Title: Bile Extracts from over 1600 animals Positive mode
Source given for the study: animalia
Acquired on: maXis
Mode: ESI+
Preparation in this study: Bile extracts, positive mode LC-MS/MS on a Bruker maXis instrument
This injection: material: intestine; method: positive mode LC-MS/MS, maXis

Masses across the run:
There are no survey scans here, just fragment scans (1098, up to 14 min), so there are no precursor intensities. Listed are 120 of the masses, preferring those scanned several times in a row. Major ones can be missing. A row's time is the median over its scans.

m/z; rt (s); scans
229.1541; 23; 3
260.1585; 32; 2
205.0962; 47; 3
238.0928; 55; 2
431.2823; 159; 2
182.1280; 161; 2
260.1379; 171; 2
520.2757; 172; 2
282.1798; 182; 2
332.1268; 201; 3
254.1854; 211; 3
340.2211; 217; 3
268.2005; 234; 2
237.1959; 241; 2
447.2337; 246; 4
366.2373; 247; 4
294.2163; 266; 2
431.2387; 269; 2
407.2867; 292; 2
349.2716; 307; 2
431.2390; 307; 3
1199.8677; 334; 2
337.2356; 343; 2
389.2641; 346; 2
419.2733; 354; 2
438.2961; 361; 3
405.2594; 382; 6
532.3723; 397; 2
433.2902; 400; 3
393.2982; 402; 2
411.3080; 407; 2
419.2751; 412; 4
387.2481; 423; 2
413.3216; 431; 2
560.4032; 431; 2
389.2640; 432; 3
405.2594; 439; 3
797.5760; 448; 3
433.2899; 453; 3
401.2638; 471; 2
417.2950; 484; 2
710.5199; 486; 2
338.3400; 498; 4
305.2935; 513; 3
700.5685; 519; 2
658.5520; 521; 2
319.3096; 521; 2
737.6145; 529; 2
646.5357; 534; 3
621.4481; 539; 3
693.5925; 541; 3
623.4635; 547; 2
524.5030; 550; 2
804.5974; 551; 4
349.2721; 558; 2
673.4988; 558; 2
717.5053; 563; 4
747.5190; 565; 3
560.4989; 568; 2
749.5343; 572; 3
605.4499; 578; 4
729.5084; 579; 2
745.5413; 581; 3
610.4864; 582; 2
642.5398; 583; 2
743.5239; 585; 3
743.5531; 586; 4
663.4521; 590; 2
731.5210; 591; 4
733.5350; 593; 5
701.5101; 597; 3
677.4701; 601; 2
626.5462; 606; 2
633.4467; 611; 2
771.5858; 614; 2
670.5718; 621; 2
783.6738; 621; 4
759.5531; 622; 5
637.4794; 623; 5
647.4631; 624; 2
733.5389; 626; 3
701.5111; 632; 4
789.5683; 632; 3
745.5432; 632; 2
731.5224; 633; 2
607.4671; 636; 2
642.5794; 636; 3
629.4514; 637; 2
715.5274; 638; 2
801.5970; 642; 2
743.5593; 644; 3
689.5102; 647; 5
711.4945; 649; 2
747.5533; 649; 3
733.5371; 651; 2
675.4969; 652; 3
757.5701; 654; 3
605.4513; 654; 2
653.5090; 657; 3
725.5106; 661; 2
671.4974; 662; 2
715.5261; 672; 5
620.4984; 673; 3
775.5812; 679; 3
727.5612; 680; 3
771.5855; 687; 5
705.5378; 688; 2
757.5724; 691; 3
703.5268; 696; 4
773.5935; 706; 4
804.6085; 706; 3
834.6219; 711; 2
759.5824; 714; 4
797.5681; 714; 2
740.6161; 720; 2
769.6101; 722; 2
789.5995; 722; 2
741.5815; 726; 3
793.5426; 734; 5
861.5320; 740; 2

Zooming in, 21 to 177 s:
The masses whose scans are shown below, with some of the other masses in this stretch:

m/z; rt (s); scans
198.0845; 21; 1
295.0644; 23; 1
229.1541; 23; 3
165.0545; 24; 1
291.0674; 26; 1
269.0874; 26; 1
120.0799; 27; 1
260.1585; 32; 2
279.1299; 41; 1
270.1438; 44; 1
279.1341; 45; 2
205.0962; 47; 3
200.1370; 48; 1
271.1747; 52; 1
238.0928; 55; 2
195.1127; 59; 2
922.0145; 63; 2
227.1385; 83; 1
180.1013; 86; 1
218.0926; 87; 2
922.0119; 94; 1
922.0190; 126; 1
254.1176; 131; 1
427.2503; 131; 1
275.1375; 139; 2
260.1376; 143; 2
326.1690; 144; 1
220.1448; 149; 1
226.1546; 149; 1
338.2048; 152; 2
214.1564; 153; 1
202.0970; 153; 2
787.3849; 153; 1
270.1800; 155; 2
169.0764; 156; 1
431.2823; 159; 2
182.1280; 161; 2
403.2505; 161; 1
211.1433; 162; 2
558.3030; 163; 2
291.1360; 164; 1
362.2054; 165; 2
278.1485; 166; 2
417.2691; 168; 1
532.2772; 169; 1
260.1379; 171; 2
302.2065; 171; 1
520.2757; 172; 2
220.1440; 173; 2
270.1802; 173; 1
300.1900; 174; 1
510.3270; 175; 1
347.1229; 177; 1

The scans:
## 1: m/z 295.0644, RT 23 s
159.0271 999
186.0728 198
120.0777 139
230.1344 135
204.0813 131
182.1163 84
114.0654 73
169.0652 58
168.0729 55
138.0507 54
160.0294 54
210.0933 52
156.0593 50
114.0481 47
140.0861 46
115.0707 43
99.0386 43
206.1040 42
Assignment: [2M+Na]+ of C5H4N4O; a weak lead is Allopurinol, Oc1ncnc2n[nH]cc12 or something close to it. Another ion of the same compound would help confirm this. Confidence 0.51.
Peak assignments: m/z 159.0271 C5H4N4NaO+

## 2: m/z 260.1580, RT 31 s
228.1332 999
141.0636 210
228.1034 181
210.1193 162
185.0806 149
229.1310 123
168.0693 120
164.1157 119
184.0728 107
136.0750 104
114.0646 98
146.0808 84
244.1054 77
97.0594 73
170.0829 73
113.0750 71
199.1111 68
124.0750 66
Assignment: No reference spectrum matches. No formula scored well. Losses from the precursor: CH4O to 228.1332. Fragments with one fitting formula: 146.0808 C6H12NO3+, 114.0646 C4H8N3O+.

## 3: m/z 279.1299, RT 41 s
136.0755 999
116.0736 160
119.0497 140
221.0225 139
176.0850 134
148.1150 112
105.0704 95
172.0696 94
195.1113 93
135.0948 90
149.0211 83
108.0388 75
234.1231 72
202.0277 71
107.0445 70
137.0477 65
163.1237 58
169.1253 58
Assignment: Likely formula C14H18N2O4 ([M+H]+, ion C14H19N2O4+). A better scan would help confirm this. Confidence 0.82.
Peak assignments: m/z 195.1113 C10H15N2O2+ (loss of C4H4O2) | m/z 163.1237 C10H15N2+ | m/z 136.0755 C8H10NO+ | m/z 119.0497 C8H7O+ | m/z 107.0445 C2H7N2O3+ | m/z 105.0704 C8H9+
Chance of each structure for C14H18N2O4 [M+H]+: tyrosyl-proline, NC(Cc1ccc(O)cc1)C(=O)N1CCCC1C(=O)O: 0.13 | other: 0.87

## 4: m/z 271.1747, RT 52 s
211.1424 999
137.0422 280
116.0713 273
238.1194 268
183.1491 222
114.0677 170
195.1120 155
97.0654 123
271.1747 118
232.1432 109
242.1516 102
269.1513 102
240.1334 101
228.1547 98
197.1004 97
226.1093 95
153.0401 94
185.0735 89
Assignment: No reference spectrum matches. Tentative formulas, best first: C12H23N4O3+ 0.41. Losses from the precursor: CH5N to 240.1334. Fragments with one fitting formula: 116.0713 C5H10NO2+.

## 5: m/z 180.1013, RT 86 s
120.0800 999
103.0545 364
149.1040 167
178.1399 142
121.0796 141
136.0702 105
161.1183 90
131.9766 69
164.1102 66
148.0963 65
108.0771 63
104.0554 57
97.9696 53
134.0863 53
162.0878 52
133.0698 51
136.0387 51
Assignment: Likely formula C10H13NO2 ([M+H]+, ion C10H14NO2+). Confidence 0.93.
Peak assignments: m/z 136.0387 C7H6NO2+ (loss of C3H8) | m/z 120.0800 C8H10N+ (loss of C2H4O2) | m/z 103.0545 C8H7+ (loss of C2H7NO2)

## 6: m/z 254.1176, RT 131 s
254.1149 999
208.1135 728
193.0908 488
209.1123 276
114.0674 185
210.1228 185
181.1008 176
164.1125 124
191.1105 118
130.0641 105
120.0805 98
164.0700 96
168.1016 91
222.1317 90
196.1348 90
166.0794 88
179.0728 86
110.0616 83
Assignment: Ion formula probably C16H16NO2+. A better scan would help confirm this.

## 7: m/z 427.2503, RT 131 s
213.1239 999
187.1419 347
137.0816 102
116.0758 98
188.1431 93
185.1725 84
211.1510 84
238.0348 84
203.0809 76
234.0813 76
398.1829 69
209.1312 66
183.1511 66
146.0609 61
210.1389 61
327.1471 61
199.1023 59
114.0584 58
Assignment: Likely formula C20H34N4O6 ([M+H]+, ion C20H35N4O6+). A better scan would help confirm this. Confidence 0.74.
Peak assignments: m/z 213.1239 C10H17N2O3+ | m/z 209.1312 C16H17+ | m/z 203.0809 C11H11N2O2+ | m/z 199.1023 C4H15N4O5+ | m/z 187.1419 C9H19N2O2+ | m/z 146.0609 C9H8NO+
Chance of each structure for C20H34N4O6 [M+H]+: CCC(C)C(NC(=O)C1CCCN1)C(=O)N1CCCC1C(=O)NC(C(=O)O)C(C)O (in silico): 0.10 | CC(C)CC(NC(=O)C1CCCN1)C(=O)N1CCCC1C(=O)NC(C(=O)O)C(C)O (in silico): 0.04 | other: 0.86

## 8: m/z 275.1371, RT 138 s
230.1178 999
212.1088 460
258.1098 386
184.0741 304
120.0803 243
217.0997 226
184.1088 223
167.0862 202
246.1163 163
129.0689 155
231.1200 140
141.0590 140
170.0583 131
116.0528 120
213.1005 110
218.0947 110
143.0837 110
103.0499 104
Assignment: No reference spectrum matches. No formula scored well. Losses from the precursor: NH3 to 258.1098, C3H9NO2 to 184.0741. Fragments with one fitting formula: 120.0803 C8H10N+.

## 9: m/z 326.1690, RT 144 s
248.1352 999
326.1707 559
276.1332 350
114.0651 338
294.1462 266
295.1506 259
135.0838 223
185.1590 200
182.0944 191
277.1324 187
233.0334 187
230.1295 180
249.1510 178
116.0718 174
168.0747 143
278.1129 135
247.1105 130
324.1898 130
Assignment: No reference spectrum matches. Tentative formulas, best first: C15H24N3O5+ 0.51. If right, neutral C15H23N3O5, [M+H]+. Assuming C15H24N3O5+: assigned product ions: 294.1462 C14H20N3O4+, 278.1129 C13H16N3O4+, 276.1332 C14H18N3O3+, 230.1295 C13H16N3O+, 182.0944 C13H12N+, 168.0747 C7H10N3O2+, 114.0651 C4H8N3O+.

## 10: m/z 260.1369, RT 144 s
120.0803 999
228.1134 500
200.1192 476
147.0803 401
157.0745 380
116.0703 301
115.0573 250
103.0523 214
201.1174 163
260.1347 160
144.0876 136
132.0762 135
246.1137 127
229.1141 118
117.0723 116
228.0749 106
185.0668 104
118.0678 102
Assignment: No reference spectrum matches. Tentative formulas, best first: C14H18N3O2+ 0.08. Fragments with one fitting formula: 120.0803 C8H10N+, 116.0703 C5H10NO2+.

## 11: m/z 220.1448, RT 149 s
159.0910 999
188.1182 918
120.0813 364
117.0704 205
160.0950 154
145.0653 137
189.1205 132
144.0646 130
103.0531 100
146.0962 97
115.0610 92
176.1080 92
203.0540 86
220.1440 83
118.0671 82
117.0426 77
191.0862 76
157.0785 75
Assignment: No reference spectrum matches. Tentative formulas, best first: C12H18N3O+ 0.09. Losses from the precursor: CH4O to 188.1182. Fragments with one fitting formula: 146.0962 C10H12N+, 120.0813 C8H10N+, 117.0704 C9H9+.

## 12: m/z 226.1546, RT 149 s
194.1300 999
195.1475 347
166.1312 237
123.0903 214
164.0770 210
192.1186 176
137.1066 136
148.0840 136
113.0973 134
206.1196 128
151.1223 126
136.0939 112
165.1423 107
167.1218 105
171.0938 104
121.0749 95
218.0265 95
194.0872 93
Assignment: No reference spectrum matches. No formula scored well. Losses from the precursor: CH4O to 194.1300, C2H5NO2 to 151.1223.

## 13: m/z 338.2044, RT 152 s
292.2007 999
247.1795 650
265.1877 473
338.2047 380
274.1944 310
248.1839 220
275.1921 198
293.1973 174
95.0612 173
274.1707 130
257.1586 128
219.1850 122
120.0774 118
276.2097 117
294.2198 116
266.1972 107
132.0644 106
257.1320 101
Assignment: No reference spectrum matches. Tentative formulas, best first: C17H28N3O4+ 0.27. Losses from the precursor: CH2O2 to 292.2007. Fragments with one fitting formula: 132.0644 C5H10NO3+, 95.0612 C5H7N2+.

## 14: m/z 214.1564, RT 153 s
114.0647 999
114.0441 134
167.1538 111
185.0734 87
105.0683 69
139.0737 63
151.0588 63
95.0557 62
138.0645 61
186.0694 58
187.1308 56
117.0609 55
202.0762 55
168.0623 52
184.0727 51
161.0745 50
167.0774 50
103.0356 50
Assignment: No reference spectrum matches. No formula scored well. Fragments with one fitting formula: 167.1538 C10H19N2+.

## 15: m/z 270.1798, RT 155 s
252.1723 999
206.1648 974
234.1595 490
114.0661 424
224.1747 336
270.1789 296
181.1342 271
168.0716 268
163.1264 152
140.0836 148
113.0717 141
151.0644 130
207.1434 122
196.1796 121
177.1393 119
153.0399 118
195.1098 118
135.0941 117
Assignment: Likely formula C13H23N3O3 ([M+H]+, ion C13H24N3O3+). Confidence 0.91.
Peak assignments: m/z 270.1789 C13H24N3O3+ (precursor) | m/z 234.1595 C13H20N3O+ (loss of 2 H2O) | m/z 224.1747 C12H22N3O+ (loss of CH2O2) | m/z 206.1648 C12H20N3+ (loss of CH2O2 + H2O) | m/z 196.1796 C11H22N3+ (loss of C2H2O3) | m/z 181.1342 C10H17N2O+ (loss of C3H7NO2) | m/z 177.1393 C11H17N2+ (loss of C2H7NO3) | m/z 114.0661 C4H8N3O+ | m/z 113.0717 C5H9N2O+

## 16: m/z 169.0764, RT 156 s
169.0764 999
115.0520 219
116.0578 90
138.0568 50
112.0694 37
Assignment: Ion formula C11H9N2+; adduct and structure open. A better scan would help confirm this.

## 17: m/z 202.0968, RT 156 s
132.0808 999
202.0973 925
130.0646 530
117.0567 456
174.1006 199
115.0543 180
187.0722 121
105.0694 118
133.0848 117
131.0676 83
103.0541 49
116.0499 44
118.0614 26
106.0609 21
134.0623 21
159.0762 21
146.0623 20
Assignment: Ion formula C11H12N3O+; adduct and structure open. Confidence 1.00.
Peak assignments: m/z 202.0973 C11H12N3O+ (precursor) | m/z 174.1006 C10H12N3+ (loss of CO) | m/z 132.0808 C9H10N+ (loss of C2H2N2O) | m/z 130.0646 C9H8N+ (loss of C2H4N2O) | m/z 116.0499 C8H6N+ (loss of C3H6N2O) | m/z 115.0543 C9H7+ (loss of C2H5N3O) | m/z 105.0694 C8H9+ (loss of C3H3N3O) | m/z 103.0541 C8H7+ (loss of C3H5N3O)

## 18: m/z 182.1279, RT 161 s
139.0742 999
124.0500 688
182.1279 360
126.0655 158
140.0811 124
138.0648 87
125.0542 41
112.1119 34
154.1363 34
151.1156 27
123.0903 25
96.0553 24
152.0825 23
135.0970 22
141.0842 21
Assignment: Likely formula C9H15N3O ([M+H]+, ion C9H16N3O+). Confidence 0.97.
Peak assignments: m/z 182.1279 C9H16N3O+ (precursor) | m/z 140.0811 C6H10N3O+ (loss of C3H6) | m/z 138.0648 C6H8N3O+ (loss of C3H8) | m/z 126.0655 C5H8N3O+ (loss of C4H8) | m/z 124.0500 C5H6N3O+ (loss of C4H10)

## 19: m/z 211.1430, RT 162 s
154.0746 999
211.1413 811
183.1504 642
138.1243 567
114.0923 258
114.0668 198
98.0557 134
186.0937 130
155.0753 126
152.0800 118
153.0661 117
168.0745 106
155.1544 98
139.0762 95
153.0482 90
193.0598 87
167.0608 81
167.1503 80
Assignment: [M+H]+ of C11H18N2O2; a weak lead is Cyclo(proline-leucine), CC(C)CC1NC(=O)C2CCCN2C1=O or something close to it.

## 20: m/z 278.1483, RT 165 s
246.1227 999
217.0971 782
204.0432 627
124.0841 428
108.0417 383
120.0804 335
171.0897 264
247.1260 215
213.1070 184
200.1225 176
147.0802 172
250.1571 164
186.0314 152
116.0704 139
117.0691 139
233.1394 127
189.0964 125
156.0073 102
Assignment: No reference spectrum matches. No formula scored well. Losses from the precursor: CH4O to 246.1227. Fragments with one fitting formula: 120.0804 C8H10N+, 116.0704 C5H10NO2+.

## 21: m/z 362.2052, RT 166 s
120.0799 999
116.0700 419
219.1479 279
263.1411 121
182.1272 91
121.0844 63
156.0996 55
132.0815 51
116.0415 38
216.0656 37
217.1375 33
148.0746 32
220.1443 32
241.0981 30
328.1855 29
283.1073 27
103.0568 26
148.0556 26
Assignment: Likely formula C19H27N3O4 ([M+H]+, ion C19H28N3O4+). Confidence 0.78.
Peak assignments: m/z 219.1479 C13H19N2O+ | m/z 182.1272 C9H16N3O+ | m/z 132.0815 C9H10N+ | m/z 120.0799 C8H10N+ | m/z 116.0700 C5H10NO2+
Chance of each structure for C19H27N3O4 [M+H]+: Val-Phe-Pro, CC(C)C(N)C(=O)NC(Cc1ccccc1)C(=O)N1CCCC1C(=O)O: 0.22 | Phe-Val-Pro, CC(C)C(NC(=O)C(N)Cc1ccccc1)C(=O)N1CCCC1C(=O)O: 0.16 | CCCC(N)C(=O)NC(Cc1ccccc1)C(=O)N1CCCC1C(=O)O (in silico): 0.04 | other: 0.58

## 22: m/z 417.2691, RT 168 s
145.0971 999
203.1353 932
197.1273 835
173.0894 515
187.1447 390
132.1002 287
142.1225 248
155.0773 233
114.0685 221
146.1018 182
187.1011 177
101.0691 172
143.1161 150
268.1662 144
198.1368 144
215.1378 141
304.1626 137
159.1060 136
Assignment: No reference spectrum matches. No formula scored well. Fragments with one fitting formula: 101.0691 C4H9N2O+.

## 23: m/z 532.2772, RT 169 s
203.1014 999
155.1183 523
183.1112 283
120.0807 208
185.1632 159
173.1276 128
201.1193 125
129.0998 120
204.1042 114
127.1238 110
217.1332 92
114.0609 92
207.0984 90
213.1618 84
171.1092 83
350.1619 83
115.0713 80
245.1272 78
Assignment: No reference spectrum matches. No formula scored well. Fragments with one fitting formula: 155.1183 C8H15N2O+, 127.1238 C7H15N2+, 120.0807 C8H10N+.

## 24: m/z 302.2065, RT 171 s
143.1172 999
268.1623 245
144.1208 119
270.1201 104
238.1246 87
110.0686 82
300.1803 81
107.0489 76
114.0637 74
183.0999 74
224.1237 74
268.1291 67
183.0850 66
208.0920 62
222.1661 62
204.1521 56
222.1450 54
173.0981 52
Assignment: Ion formula probably C14H28N3O4+. A better scan would help confirm this. Confidence 0.75.
Peak assignments: m/z 268.1623 C13H22N3O3+ | m/z 222.1450 C8H20N3O4+ (loss of C6H8) | m/z 183.0999 C10H15O3+ | m/z 143.1172 C7H15N2O+ | m/z 107.0489 C7H7O+
Chance of each structure for C14H27N3O4 [M+H]+: Val-Ala-Ile, CCC(C)C(NC(=O)C(C)NC(=O)C(N)C(C)C)C(=O)O: 0.13 | Gly-Ile-Ile, CCC(C)C(NC(=O)C(NC(=O)CN)C(C)CC)C(=O)O: 0.05 | Gly-Leu-Ile, CCC(C)C(NC(=O)C(CC(C)C)NC(=O)CN)C(=O)O: 0.03 | other: 0.79

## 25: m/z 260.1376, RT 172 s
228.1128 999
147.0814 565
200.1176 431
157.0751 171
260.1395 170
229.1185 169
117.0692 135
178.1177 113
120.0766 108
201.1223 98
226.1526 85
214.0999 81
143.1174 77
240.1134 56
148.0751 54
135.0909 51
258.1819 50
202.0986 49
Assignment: Ion formula probably C14H18N3O2+. Confidence 0.75.
Peak assignments: m/z 260.1395 C14H18N3O2+ (precursor) | m/z 228.1128 C13H14N3O+ (loss of CH4O) | m/z 200.1176 C12H14N3+ (loss of C2H4O2) | m/z 157.0751 C10H9N2+ | m/z 148.0751 C9H10NO+ | m/z 147.0814 C10H11O+ | m/z 135.0909 C8H11N2+ | m/z 120.0766 C3H10N3O2+ | m/z 117.0692 C9H9+

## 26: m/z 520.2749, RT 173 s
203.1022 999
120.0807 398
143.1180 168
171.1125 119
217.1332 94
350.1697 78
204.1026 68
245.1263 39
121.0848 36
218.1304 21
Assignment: Likely formula C25H37N5O7 ([M+H]+, ion C25H38N5O7+). Confidence 0.99.
Peak assignments: m/z 350.1697 C17H24N3O5+ | m/z 217.1332 C13H17N2O+ | m/z 203.1022 C8H15N2O4+ | m/z 171.1125 C8H15N2O2+ | m/z 143.1180 C7H15N2O+ | m/z 120.0807 C8H10N+

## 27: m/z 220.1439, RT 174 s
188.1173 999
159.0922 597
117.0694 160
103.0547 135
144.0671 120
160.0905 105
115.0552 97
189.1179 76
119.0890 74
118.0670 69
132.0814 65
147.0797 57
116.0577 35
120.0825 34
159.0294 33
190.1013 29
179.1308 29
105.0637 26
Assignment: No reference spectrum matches. Tentative formulas, best first: C12H18N3O+ 0.52. If right, neutral C12H17N3O, [M+H]+. Assuming C12H18N3O+: assigned ions: 188.1173 C11H14N3+, 159.0922 C10H11N2+, 147.0797 C10H11O+, 132.0814 C9H10N+, 117.0694 C9H9+, 115.0552 C9H7+, 103.0547 C8H7+. Losses from the precursor: CH4O to 188.1173.

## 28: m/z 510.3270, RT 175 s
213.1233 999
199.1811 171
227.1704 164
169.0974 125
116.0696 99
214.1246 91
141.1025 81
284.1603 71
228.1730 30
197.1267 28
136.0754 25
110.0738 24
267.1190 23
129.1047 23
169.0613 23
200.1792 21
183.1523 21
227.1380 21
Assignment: Likely formula C25H43N5O6 ([M+H]+, ion C25H44N5O6+). Confidence 0.94.
Peak assignments: m/z 284.1603 C13H22N3O4+ | m/z 213.1233 C10H17N2O3+ | m/z 199.1811 C11H23N2O+ | m/z 169.0974 C8H13N2O2+ | m/z 141.1025 C7H13N2O+ | m/z 116.0696 C5H10NO2+

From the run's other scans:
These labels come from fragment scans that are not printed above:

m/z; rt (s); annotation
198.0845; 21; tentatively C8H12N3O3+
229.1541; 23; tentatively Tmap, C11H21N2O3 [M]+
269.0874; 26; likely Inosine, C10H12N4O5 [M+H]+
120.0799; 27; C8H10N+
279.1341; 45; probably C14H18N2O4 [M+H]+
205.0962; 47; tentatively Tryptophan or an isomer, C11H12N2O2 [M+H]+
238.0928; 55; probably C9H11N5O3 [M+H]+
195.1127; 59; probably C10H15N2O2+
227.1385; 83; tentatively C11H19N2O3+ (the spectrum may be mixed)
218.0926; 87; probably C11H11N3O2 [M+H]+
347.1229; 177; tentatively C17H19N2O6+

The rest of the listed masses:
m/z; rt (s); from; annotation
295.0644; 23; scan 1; tentatively Allopurinol or an isomer, C5H4N4O [2M+Na]+
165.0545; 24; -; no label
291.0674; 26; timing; probably [M+Na]+ of the molecule that gives 269.0874 (likely Inosine)
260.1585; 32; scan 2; no label
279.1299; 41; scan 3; probably C14H18N2O4 [M+H]+
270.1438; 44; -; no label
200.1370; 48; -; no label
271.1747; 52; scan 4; no label
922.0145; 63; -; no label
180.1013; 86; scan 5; probably C10H13NO2 [M+H]+
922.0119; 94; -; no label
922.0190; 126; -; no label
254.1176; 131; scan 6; tentatively C16H16NO2+
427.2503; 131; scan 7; probably C20H34N4O6 [M+H]+
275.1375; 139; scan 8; no label
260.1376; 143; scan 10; no label
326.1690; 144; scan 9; no label
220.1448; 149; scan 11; no label
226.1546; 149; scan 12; no label
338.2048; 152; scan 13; no label
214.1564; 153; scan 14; no label
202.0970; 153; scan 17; C11H12N3O+
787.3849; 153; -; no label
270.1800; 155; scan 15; probably C13H23N3O3 [M+H]+
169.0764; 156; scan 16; probably C11H9N2+
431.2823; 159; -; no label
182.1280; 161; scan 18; probably C9H15N3O [M+H]+
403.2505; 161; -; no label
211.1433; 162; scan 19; tentatively Cyclo(proline-leucine) or an isomer, C11H18N2O2 [M+H]+
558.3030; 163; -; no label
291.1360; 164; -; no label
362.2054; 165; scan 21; probably C19H27N3O4 [M+H]+
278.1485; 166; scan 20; no label
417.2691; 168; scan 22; no label
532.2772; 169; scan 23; no label
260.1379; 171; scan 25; tentatively C14H18N3O2+
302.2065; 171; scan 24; tentatively C14H28N3O4+
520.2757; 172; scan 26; probably C25H37N5O7 [M+H]+
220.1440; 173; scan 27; no label
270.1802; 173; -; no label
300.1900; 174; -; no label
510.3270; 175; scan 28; probably C25H43N5O6 [M+H]+

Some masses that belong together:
- At 26 s, 2 masses probably come from one molecule, likely Inosine (C10H12N4O5): 269.0874 [M+H]+ and 291.0674 [M+Na]+.